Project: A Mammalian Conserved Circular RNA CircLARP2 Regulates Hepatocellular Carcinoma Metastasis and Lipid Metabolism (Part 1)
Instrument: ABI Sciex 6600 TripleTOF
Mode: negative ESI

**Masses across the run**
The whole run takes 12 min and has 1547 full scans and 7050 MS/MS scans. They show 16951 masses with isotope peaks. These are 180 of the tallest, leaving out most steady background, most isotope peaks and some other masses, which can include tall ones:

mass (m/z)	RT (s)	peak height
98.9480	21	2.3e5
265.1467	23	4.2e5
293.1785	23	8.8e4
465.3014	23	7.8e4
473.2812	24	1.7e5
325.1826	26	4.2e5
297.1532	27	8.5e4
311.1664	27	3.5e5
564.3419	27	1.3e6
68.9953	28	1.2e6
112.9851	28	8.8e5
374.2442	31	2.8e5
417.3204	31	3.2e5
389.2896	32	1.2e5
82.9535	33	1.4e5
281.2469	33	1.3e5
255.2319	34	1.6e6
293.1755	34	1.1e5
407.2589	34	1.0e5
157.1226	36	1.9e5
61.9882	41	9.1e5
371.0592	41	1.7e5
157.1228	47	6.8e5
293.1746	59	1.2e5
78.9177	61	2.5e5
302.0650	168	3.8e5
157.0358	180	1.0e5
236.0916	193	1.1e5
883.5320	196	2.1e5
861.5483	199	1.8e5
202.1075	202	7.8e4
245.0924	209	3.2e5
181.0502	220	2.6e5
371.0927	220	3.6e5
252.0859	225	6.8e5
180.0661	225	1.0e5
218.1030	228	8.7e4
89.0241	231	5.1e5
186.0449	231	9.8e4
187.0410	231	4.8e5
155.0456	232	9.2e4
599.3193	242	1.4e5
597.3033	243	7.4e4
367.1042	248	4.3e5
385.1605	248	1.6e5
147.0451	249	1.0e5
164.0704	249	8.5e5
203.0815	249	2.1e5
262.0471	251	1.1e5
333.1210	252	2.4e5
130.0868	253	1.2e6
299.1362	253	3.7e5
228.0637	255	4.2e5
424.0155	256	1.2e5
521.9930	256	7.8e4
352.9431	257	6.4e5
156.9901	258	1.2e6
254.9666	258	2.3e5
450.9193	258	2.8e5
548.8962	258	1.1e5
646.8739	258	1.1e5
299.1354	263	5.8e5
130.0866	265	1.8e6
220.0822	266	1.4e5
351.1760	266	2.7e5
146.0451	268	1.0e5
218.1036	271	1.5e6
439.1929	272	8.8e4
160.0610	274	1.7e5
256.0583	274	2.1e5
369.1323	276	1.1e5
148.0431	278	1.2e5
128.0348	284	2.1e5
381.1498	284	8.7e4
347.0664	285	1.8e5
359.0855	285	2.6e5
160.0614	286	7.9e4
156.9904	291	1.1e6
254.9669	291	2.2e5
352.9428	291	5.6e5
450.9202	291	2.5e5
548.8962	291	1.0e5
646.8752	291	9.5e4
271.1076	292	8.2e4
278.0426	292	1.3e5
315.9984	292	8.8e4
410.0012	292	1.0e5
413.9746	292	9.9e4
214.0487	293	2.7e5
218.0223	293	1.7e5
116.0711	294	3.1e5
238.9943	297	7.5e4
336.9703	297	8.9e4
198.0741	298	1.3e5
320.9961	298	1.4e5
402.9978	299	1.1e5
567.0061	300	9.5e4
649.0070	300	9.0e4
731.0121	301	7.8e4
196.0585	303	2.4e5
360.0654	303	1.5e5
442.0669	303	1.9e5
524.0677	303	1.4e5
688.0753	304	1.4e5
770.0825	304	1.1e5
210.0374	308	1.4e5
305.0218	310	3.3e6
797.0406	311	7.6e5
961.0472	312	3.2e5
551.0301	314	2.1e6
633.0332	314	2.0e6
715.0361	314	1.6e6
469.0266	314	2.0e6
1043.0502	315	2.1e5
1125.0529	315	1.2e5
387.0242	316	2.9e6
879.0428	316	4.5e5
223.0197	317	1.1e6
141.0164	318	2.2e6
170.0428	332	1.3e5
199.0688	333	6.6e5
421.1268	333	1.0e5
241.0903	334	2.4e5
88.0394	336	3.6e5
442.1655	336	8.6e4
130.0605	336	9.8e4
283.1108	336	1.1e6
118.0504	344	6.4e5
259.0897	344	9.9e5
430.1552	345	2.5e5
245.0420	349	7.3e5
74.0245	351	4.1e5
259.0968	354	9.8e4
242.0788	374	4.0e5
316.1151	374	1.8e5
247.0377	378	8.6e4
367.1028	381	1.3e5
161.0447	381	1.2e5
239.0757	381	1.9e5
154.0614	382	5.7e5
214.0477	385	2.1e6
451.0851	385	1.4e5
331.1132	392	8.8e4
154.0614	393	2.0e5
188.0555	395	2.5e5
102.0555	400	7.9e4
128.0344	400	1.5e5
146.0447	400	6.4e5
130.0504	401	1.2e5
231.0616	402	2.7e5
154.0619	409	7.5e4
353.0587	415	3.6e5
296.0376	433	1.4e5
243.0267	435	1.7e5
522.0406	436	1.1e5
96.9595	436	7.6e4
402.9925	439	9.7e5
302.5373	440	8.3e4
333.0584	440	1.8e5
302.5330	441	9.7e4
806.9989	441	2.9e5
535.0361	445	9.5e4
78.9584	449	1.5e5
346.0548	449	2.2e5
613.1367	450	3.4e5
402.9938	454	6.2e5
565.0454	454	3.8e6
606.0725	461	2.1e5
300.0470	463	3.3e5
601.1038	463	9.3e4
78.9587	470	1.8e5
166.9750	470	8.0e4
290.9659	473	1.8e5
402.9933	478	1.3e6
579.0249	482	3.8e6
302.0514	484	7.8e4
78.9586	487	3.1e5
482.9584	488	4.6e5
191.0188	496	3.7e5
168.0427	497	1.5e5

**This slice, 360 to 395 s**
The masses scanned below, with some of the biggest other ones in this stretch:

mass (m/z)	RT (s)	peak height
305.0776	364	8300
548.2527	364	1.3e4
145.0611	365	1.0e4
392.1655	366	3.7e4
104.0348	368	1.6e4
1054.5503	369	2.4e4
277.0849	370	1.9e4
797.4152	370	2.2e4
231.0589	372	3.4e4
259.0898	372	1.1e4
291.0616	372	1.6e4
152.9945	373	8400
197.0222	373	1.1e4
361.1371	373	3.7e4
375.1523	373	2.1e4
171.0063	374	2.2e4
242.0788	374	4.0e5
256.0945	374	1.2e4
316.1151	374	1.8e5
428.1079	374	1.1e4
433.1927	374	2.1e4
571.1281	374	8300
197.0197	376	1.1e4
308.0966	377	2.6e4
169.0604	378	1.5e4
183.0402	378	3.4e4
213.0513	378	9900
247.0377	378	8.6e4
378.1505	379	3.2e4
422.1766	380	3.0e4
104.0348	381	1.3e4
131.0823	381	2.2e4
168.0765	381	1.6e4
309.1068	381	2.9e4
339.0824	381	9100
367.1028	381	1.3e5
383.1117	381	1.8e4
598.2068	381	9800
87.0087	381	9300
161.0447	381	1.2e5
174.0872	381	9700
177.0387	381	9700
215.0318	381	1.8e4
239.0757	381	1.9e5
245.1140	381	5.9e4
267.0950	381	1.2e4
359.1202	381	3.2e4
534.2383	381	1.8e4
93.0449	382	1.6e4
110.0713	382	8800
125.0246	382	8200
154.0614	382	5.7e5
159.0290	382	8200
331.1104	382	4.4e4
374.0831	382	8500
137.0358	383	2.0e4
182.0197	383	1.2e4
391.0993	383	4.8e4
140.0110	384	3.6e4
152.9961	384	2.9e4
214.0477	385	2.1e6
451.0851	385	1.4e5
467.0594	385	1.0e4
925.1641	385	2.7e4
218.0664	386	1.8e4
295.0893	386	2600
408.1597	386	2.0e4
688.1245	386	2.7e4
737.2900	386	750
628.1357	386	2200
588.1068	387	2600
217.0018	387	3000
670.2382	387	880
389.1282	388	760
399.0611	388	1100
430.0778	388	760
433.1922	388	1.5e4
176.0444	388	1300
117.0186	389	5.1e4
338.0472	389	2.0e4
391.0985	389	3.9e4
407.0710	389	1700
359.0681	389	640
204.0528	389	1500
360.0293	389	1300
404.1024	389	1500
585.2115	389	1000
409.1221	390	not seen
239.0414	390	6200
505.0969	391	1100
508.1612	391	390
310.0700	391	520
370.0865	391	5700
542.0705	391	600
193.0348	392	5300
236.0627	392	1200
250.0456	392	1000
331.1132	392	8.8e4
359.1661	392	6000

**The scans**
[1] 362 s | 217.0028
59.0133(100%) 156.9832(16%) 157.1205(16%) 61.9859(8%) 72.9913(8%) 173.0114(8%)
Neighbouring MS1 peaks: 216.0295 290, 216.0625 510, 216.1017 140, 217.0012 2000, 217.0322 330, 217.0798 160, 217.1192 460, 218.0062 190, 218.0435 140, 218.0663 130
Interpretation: Mass differences fit C2H4O2 to 156.9832. Small ions: 59.0133 C2H3O2-. Candidate ion formulas, none certain: C4H11O6P2- 0.43; C5H5N4O4S- 0.17.

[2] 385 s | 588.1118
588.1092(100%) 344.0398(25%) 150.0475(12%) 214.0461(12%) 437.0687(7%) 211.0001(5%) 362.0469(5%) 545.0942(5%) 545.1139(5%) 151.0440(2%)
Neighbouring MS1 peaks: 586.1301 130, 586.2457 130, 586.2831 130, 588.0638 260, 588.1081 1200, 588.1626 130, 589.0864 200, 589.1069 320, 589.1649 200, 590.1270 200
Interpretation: Tentative composition C19H23N7O13P-.
Ranked candidates for C19H24N7O13P [M-H]-: Nc1nc2c(ncn2C2OC(CO)C(OP(=O)(O)OCC3OC(n4ccc(=O)[nH]c4=O)C(O)C3O)C2O)c(=O)[nH]1: 0.34; Nc1nc2c(ncn2C2OC(COP(=O)(O)OC3C(CO)OC(n4ccc(=O)[nH]c4=O)C3O)C(O)C2O)c(=O)[nH]1: 0.06; N=c1nc(O)c2ncn(C3OC(COP(=O)(O)OC4C(O)C(CO)OC4n4ccc(O)nc4=O)C(O)C3O)c2[nH]1: 0.05; other: 0.55

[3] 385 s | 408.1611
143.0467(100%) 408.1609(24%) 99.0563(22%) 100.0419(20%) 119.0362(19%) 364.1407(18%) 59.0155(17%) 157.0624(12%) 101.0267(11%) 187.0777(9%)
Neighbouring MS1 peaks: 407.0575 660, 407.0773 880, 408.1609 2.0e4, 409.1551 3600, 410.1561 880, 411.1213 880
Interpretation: Small ions: 99.0563 C4H7N2O-.

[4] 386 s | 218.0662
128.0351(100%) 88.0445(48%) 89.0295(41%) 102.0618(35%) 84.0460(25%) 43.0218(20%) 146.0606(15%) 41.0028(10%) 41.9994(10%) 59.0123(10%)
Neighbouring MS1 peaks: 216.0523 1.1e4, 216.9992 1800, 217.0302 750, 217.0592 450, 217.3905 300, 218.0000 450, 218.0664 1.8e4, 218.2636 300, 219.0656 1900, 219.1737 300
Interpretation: C8H12NO6-; most likely C8H13NO6 as [M-H]-. No structure assigned. Much of the strong signal is not assigned to this ion.

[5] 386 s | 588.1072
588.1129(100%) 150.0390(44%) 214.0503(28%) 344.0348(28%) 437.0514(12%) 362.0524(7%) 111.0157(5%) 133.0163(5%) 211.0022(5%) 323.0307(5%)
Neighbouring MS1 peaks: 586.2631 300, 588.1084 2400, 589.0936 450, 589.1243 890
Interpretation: C19H23N7O13P-; most likely C19H24N7O13P as [M-H]-. No structure assigned.
Ranked candidates for C19H24N7O13P [M-H]-: Nc1nc2c(ncn2C2OC(CO)C(OP(=O)(O)OCC3OC(n4ccc(=O)[nH]c4=O)C(O)C3O)C2O)c(=O)[nH]1: 0.29; N=c1nc(O)c2ncn(C3OC(COP(=O)(O)OC4C(O)C(CO)OC4n4ccc(O)nc4=O)C(O)C3O)c2[nH]1: 0.15; Nc1nc2c(ncn2C2OC(COP(=O)(O)OC3C(CO)OC(n4ccc(=O)[nH]c4=O)C3O)C(O)C2O)c(=O)[nH]1: 0.12; Nc1nc2c(ncn2C2OC(CO)C(O)C2OP(=O)(O)OC2C(O)C(CO)OC2n2ccc(=O)[nH]c2=O)c(=O)[nH]1: 0.05; Nc1nc2c(ncn2C2OC(COP(=O)(O)OCC3OC(n4ccc(=O)[nH]c4=O)C(O)C3O)C(O)C2O)c(=O)[nH]1: 0.04; other: 0.35

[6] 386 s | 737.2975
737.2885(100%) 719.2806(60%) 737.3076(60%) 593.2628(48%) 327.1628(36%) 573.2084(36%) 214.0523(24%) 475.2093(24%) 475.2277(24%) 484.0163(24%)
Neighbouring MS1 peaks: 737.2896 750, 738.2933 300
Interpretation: Candidate ion formulas, none certain: C39H49N2O8S2- 0.29.

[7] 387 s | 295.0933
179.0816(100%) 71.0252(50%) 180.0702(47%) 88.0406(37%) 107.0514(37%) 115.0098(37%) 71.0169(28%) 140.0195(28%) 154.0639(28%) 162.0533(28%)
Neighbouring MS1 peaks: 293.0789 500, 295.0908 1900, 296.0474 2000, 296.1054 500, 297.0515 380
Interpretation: Likely Tyrosyl-Aspartate, NC(Cc1ccc(O)cc1)C(=O)NC(CC(=O)O)C(=O)O or a close isomer (C13H16N2O6, [M-H]-). Likely class: Carboxylic acids and derivatives.
Peaks: 71.0252 C2H3N2O-; 88.0406 C3H6NO2-; 107.0514 C7H7O-; 140.0195 C2H6NO6-; 179.0816 C9H11N2O2-

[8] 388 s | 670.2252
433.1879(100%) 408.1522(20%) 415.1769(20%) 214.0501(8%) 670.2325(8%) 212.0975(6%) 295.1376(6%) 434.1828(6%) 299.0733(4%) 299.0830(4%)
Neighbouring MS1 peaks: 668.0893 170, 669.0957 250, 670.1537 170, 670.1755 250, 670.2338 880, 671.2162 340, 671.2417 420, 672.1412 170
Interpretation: Candidate ion formulas, none certain: C30H41NO14P- 0.23.

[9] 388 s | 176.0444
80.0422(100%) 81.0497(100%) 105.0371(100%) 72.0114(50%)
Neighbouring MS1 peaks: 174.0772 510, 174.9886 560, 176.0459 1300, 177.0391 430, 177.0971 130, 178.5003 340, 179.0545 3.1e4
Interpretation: Tentative composition C6H7N3NaO2-. Another ion of the same compound would help confirm this. Much of the strong signal is not assigned to this ion.

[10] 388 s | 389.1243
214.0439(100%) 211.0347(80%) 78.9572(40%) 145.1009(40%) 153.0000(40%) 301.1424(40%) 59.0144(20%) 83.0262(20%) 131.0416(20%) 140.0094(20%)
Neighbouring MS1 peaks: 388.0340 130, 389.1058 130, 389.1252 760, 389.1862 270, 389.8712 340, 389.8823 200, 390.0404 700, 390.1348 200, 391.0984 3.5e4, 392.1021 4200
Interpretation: Small ions: 83.0262 C3H3N2O-, 59.0144 C2H3O2-.

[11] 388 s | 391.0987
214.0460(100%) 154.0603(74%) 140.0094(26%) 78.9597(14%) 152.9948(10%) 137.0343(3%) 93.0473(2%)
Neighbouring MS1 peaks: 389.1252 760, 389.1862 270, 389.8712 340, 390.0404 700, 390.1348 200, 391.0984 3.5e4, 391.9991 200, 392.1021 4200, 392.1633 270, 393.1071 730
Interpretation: Candidate ion formulas, none certain: C13H20N4O8P- 0.12.

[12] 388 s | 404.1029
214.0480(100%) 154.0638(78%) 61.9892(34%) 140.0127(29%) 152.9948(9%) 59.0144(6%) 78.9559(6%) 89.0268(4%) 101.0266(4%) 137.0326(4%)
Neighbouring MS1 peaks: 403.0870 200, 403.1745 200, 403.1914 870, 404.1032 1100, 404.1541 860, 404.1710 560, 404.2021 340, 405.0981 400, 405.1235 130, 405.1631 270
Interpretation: Small ions: 59.0144 C2H3O2-. The spectrum may be mixed.

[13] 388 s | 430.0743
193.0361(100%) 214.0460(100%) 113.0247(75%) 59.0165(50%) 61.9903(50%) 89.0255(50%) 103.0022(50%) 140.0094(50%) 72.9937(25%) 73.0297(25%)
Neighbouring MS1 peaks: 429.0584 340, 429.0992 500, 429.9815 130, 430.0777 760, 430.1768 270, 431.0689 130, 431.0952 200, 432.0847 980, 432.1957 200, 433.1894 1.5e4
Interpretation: Small ions: 113.0247 C5H5O3-, 103.0022 C3H3O4-, 73.0297 C3H5O2-, 72.9937 C2HO3-. Commonly read as 113.0247 (hexuronic acid or hexose fragment), though other structures fit.

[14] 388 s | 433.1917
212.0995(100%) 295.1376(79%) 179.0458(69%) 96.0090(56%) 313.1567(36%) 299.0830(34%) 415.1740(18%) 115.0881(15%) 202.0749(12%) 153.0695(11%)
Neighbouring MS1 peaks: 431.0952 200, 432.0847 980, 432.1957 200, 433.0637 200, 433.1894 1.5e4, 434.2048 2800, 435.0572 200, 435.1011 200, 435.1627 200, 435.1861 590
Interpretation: Tentative composition C17H29N4O9-.
Ranked candidates for C17H30N4O9 [M-H]-: CC(=O)NC1C(NC(=O)CC(NC(=O)C(N)C(C)C)C(=O)O)OC(CO)C(O)C1O (in silico): 0.16; other: 0.84
Peaks: 96.0090 C4H2NO2-; 115.0881 C5H11N2O-; 153.0695 C12H9-; 179.0458 C8H7N2O3-; 295.1376 C12H23O8-; 299.0830 C7H15N4O9-

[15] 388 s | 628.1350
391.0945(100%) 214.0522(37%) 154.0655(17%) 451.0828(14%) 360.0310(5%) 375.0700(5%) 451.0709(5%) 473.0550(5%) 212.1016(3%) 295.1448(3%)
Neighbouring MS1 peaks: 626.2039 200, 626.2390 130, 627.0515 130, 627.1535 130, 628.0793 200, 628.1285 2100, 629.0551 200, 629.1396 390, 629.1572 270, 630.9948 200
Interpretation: Candidate ion formulas, none certain: C29H26NO15- 0.09.

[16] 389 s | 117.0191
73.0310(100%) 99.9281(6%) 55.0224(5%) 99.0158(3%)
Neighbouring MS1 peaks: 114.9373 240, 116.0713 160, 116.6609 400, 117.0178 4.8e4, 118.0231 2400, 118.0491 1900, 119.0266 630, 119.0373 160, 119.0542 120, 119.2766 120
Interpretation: The ion is C4H5O4-. A better scan would help confirm this.

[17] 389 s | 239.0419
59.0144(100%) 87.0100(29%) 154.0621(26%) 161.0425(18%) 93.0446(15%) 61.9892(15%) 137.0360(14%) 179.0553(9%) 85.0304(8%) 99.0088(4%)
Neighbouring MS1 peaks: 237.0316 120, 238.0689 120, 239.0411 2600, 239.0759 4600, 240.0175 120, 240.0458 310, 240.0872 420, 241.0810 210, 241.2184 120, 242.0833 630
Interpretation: The ion is C7H11O9-. Another ion of the same compound would help confirm this.
Peaks: 59.0144 C2H3O2-; 85.0304 C4H5O2-; 87.0100 C3H3O3-; 99.0088 C4H3O3-

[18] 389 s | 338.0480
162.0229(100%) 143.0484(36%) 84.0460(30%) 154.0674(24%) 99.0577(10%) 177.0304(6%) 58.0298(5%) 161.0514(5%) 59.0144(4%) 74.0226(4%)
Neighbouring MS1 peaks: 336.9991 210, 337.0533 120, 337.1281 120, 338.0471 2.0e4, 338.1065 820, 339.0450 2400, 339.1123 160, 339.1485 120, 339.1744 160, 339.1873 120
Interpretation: C10H16N3O6S2-; most likely C10H17N3O6S2 as [M-H]-. No structure assigned. Likely class: Carboxylic acids and derivatives.
Ranked candidates for C10H17N3O6S2 [M-H]-: CC(=O)NC(CSSCC(N)C(=O)NCC(=O)O)C(=O)O (in silico): 0.22; other: 0.78
Peaks: 58.0298 C2H4NO-; 84.0460 C4H6NO-; 99.0577 C4H7N2O-; 162.0229 C5H8NO3S-; 177.0304 C8H5N2O3-

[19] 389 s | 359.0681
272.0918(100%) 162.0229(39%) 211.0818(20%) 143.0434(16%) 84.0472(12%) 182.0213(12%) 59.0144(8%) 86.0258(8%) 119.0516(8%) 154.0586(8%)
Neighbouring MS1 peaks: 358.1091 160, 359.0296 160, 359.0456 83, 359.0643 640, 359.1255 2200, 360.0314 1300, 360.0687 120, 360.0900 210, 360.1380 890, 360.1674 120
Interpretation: Tentative composition C11H14F3N2O8-. Another ion of the same compound would help confirm this. Much of the strong signal is not assigned to this ion.

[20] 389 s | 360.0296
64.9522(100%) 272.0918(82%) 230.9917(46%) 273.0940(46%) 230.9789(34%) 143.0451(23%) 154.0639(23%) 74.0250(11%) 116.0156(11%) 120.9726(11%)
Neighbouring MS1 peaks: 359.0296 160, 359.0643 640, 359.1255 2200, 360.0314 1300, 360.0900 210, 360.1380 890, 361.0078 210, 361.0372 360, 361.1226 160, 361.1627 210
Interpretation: Appears at about the same time as scan 18, and the two masses fit one molecule, C10H17N3O6S2, as [M-H]- there and [M+Na-2H]- here. That would make the ion C10H15N3NaO6S2-.
Peaks: 64.9522 HS2-; 74.0250 C2H4NO2-; 154.0639 C9H9NNa-; 230.9789 C8H7O4S2-; 230.9917 C7H7N2O3S2-

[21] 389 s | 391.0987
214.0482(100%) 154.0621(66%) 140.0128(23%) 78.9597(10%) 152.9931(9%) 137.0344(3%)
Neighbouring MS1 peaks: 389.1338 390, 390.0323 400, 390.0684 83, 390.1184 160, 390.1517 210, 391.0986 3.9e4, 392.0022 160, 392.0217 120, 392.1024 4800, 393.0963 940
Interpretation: Candidate ion formulas, none certain: C17H20N4O3PS- 0.44.

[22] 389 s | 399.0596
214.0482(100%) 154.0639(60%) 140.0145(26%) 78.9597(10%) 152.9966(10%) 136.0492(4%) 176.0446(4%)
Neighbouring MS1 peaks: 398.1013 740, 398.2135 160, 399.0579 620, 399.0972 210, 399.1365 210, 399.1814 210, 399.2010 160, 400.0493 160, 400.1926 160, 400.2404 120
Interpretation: Candidate ion formulas, none certain: C16H16ClN2O8- 0.12. The spectrum may be mixed.

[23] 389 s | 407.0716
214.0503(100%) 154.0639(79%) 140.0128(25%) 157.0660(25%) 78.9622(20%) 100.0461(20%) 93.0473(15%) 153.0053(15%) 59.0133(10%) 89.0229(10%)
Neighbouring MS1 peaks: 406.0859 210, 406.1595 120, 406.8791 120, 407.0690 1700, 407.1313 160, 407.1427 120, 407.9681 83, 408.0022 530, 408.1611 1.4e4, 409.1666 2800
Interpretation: Small ions: 89.0229 C3H5O3-, 59.0133 C2H3O2-.

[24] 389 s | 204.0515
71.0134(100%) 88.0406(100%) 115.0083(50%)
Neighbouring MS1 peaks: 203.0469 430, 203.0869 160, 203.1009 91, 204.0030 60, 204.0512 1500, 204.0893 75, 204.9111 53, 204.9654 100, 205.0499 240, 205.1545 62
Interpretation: Tentative composition C7H10NO6-. Likely class: Carboxylic acids and derivatives.
Peaks: 71.0134 C3H3O2-; 88.0406 C3H6NO2-

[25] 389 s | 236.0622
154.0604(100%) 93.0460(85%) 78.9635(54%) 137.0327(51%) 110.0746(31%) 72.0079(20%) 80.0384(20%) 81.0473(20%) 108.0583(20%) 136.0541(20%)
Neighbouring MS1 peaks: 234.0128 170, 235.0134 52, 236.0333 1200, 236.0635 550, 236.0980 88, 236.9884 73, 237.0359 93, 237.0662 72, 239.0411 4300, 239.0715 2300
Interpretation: Small ions: 72.0079 C2H2NO2-. The spectrum may be mixed.

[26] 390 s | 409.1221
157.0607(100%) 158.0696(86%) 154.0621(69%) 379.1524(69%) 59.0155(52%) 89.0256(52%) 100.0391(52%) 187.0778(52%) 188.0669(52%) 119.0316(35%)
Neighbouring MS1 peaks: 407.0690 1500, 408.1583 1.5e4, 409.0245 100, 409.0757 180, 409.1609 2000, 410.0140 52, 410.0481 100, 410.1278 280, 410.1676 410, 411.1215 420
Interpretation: No confident match or formula.

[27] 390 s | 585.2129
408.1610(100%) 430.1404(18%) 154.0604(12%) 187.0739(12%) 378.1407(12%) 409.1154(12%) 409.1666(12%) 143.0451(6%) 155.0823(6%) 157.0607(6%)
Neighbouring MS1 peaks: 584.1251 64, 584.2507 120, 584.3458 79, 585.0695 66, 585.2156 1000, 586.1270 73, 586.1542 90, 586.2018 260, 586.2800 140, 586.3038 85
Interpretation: Small ions: 143.0451 C5H7N2O3-. Candidate ion formulas, none certain: C22H37N2O16- 0.17.

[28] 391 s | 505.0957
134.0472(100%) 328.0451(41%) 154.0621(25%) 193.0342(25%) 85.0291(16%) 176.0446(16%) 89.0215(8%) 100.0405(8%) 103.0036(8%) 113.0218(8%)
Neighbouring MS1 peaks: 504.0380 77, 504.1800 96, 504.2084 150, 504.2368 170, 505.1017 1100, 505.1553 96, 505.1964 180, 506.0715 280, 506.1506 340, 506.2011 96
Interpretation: Small ions: 103.0036 C3H3O4-, 100.0405 C4H6NO2-.

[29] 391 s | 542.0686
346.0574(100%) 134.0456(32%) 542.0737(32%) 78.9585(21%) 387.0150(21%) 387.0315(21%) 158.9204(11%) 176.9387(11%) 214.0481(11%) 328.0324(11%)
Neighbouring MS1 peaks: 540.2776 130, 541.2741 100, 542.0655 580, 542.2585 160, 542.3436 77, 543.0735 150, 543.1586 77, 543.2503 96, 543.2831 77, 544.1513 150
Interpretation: The ion is C15H22N5O13P2-. Likely class: Purine nucleotides.
Peaks: 78.9585 O3P-; 134.0456 C4H8NO4-; 542.0737 precursor

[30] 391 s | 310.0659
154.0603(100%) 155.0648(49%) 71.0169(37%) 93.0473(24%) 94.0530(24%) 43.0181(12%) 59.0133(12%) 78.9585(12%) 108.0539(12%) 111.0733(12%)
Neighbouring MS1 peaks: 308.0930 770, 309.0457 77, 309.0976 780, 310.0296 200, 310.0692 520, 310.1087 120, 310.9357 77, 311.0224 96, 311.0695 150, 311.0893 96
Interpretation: Tentative composition C10H11F3N3O5-. Another ion of the same compound would help confirm this.
Peaks: 43.0181 C2H3O-; 59.0133 C2H3O2-; 93.0473 C2H6FN2O-; 154.0603 C4H7F3N3-

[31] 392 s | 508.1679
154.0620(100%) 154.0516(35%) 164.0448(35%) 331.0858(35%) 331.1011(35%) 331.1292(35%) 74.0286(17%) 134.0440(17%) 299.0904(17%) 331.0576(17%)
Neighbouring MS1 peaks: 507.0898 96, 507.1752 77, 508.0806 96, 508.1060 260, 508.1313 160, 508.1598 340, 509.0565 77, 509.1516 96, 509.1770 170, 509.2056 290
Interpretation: Unassigned.

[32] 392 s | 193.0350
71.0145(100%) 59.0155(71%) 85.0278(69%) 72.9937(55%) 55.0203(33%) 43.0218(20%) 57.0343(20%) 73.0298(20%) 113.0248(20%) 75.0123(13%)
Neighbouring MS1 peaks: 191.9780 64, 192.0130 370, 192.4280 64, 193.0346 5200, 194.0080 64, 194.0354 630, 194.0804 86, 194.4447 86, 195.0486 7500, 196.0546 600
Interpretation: The ion is C6H9O7-. Likely class: Organooxygen compounds.
Peaks: 55.0203 C3H3O-; 57.0343 C3H5O-; 71.0145 C3H3O2-; 72.9937 C2HO3-; 73.0298 C3H5O2-; 113.0248 C5H5O3- loss of CH4O4

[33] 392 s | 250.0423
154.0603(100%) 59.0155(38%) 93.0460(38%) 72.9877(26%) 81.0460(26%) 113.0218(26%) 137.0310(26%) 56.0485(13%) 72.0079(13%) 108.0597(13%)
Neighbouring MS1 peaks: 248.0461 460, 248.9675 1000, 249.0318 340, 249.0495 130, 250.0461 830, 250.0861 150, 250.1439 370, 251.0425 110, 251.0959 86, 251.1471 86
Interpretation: Small ions: 81.0460 C4H5N2-, 72.0079 C2H2NO2-.

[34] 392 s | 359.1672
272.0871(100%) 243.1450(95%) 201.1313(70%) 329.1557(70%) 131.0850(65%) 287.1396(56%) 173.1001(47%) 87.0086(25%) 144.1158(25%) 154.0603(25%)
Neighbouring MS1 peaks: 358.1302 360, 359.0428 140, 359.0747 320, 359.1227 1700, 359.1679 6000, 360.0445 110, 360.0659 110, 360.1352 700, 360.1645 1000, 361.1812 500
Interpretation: Mass differences fit CH2O to 329.1557. Small ions: 87.0086 C3H3O3-.

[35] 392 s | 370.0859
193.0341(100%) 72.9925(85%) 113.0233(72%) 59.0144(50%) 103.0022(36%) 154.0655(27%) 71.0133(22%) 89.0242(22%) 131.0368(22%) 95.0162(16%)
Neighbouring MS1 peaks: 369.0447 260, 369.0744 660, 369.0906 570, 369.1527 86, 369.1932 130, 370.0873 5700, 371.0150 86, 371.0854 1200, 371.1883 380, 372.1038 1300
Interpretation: Small ions: 103.0022 C3H3O4-, 89.0242 C3H5O3-, 72.9925 C2HO3-, 71.0133 C3H3O2-, 59.0144 C2H3O2-. Commonly read as 89.0242 (lactate), though other structures fit.

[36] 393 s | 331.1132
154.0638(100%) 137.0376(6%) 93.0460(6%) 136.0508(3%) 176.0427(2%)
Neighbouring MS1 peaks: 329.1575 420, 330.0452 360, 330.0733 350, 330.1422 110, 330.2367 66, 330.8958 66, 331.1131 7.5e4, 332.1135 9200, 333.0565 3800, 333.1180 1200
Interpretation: histidine, C6H9N3O2, [2M+Na-2H]-, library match (level 2). SMILES NC(Cc1cnc[nH]1)C(=O)O. Compound class: Organic acids and derivatives > Carboxylic acids and derivatives.
Peaks: 93.0460 C5H5N2-; 136.0508 C6H6N3O- from *C(=O)C(N)Cc1cnc[nH]1; 154.0638 C9H9NNa-

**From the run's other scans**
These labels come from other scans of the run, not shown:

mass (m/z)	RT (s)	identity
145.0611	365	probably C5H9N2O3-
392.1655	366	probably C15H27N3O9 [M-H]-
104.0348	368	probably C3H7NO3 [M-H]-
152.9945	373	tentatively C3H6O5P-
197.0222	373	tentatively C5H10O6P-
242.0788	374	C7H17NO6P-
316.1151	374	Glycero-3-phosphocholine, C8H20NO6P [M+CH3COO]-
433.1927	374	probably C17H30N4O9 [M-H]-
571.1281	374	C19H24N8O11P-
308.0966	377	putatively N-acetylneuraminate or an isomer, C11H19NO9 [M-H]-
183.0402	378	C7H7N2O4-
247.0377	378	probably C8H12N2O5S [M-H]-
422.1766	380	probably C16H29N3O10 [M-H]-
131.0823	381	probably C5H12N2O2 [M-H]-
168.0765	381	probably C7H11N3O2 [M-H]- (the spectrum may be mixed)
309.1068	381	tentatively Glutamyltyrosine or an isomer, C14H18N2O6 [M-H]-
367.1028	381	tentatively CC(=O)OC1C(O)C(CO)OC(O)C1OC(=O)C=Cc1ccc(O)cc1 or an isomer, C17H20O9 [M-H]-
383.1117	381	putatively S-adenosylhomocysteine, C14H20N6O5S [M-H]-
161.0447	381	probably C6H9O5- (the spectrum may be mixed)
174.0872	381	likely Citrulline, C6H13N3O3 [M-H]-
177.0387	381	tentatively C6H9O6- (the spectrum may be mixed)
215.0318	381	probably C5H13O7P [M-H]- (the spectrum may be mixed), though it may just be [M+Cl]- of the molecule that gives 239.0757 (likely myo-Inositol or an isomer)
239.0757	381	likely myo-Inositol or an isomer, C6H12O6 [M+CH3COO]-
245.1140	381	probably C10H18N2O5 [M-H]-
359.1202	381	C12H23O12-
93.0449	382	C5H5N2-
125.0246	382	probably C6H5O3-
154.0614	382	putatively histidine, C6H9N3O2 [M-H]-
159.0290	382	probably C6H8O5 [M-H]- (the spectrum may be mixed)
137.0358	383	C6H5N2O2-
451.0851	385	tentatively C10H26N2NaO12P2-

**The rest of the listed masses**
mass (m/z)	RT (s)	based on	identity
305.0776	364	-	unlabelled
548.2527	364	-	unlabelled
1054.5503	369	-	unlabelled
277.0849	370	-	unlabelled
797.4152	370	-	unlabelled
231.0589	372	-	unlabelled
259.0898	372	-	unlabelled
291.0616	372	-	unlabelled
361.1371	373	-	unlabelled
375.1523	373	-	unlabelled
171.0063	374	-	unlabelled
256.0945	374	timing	probably [M-H]- of the molecule that gives 316.1151 (Glycero-3-phosphocholine)
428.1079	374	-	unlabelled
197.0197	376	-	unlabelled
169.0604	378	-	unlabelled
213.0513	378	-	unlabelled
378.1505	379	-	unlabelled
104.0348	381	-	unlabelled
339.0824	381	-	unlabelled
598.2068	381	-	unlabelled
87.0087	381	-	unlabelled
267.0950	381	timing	probably [M+Na-2H]- of the molecule that gives 245.1140 (C10H18N2O5)
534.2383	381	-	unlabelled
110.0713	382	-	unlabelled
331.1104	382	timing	probably [2M+Na-2H]- of the molecule that gives 154.0614 (putatively histidine)
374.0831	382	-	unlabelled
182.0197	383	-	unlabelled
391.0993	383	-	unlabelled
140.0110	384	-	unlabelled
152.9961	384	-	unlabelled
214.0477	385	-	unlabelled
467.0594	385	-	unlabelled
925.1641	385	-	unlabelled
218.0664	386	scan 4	probably C8H13NO6 [M-H]- (the spectrum may be mixed)
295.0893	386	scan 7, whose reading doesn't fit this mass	unlabelled
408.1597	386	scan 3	unlabelled
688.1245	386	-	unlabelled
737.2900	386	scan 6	unlabelled
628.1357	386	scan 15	unlabelled
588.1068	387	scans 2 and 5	probably C19H24N7O13P [M-H]-
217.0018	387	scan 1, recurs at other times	unlabelled (perhaps background, or a peak's tail)
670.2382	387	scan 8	unlabelled
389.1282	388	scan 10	unlabelled
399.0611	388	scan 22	unlabelled
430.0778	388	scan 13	unlabelled
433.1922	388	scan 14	tentatively C17H29N4O9-
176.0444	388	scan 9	tentatively C6H7N3NaO2- (the spectrum may be mixed)
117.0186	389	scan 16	probably C4H5O4-
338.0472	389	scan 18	probably C10H17N3O6S2 [M-H]-
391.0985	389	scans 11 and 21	unlabelled
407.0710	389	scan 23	unlabelled
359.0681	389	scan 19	tentatively C11H14F3N2O8- (the spectrum may be mixed)
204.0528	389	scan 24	tentatively C7H10NO6-
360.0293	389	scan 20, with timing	probably [M+Na-2H]- of the molecule that gives 338.0472 (C10H17N3O6S2)
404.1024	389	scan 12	unlabelled
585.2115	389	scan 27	unlabelled
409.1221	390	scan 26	unlabelled
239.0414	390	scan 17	probably C7H11O9-
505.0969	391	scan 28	unlabelled
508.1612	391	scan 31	unlabelled
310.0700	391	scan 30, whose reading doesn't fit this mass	unlabelled
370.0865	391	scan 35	unlabelled
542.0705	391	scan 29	C15H22N5O13P2-
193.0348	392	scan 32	C6H9O7-
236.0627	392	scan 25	unlabelled
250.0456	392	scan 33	unlabelled
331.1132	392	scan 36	putatively histidine, C6H9N3O2 [2M+Na-2H]-
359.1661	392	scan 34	unlabelled

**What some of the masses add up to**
- At 374 s, 2 masses probably come from one molecule, Glycero-3-phosphocholine (C8H20NO6P): 316.1151 [M+CH3COO]- and 256.0945 [M-H]-.
- At 381 s, 2 masses probably come from one molecule, C10H18N2O5: 245.1140 [M-H]- and 267.0950 [M+Na-2H]-.
- At 382 s, 2 masses probably come from one molecule, putatively histidine (C6H9N3O2): 154.0614 [M-H]- and 331.1104 [2M+Na-2H]-.
- At 389 s, 2 masses probably come from one molecule, C10H17N3O6S2: 338.0472 [M-H]- and 360.0293 [M+Na-2H]-.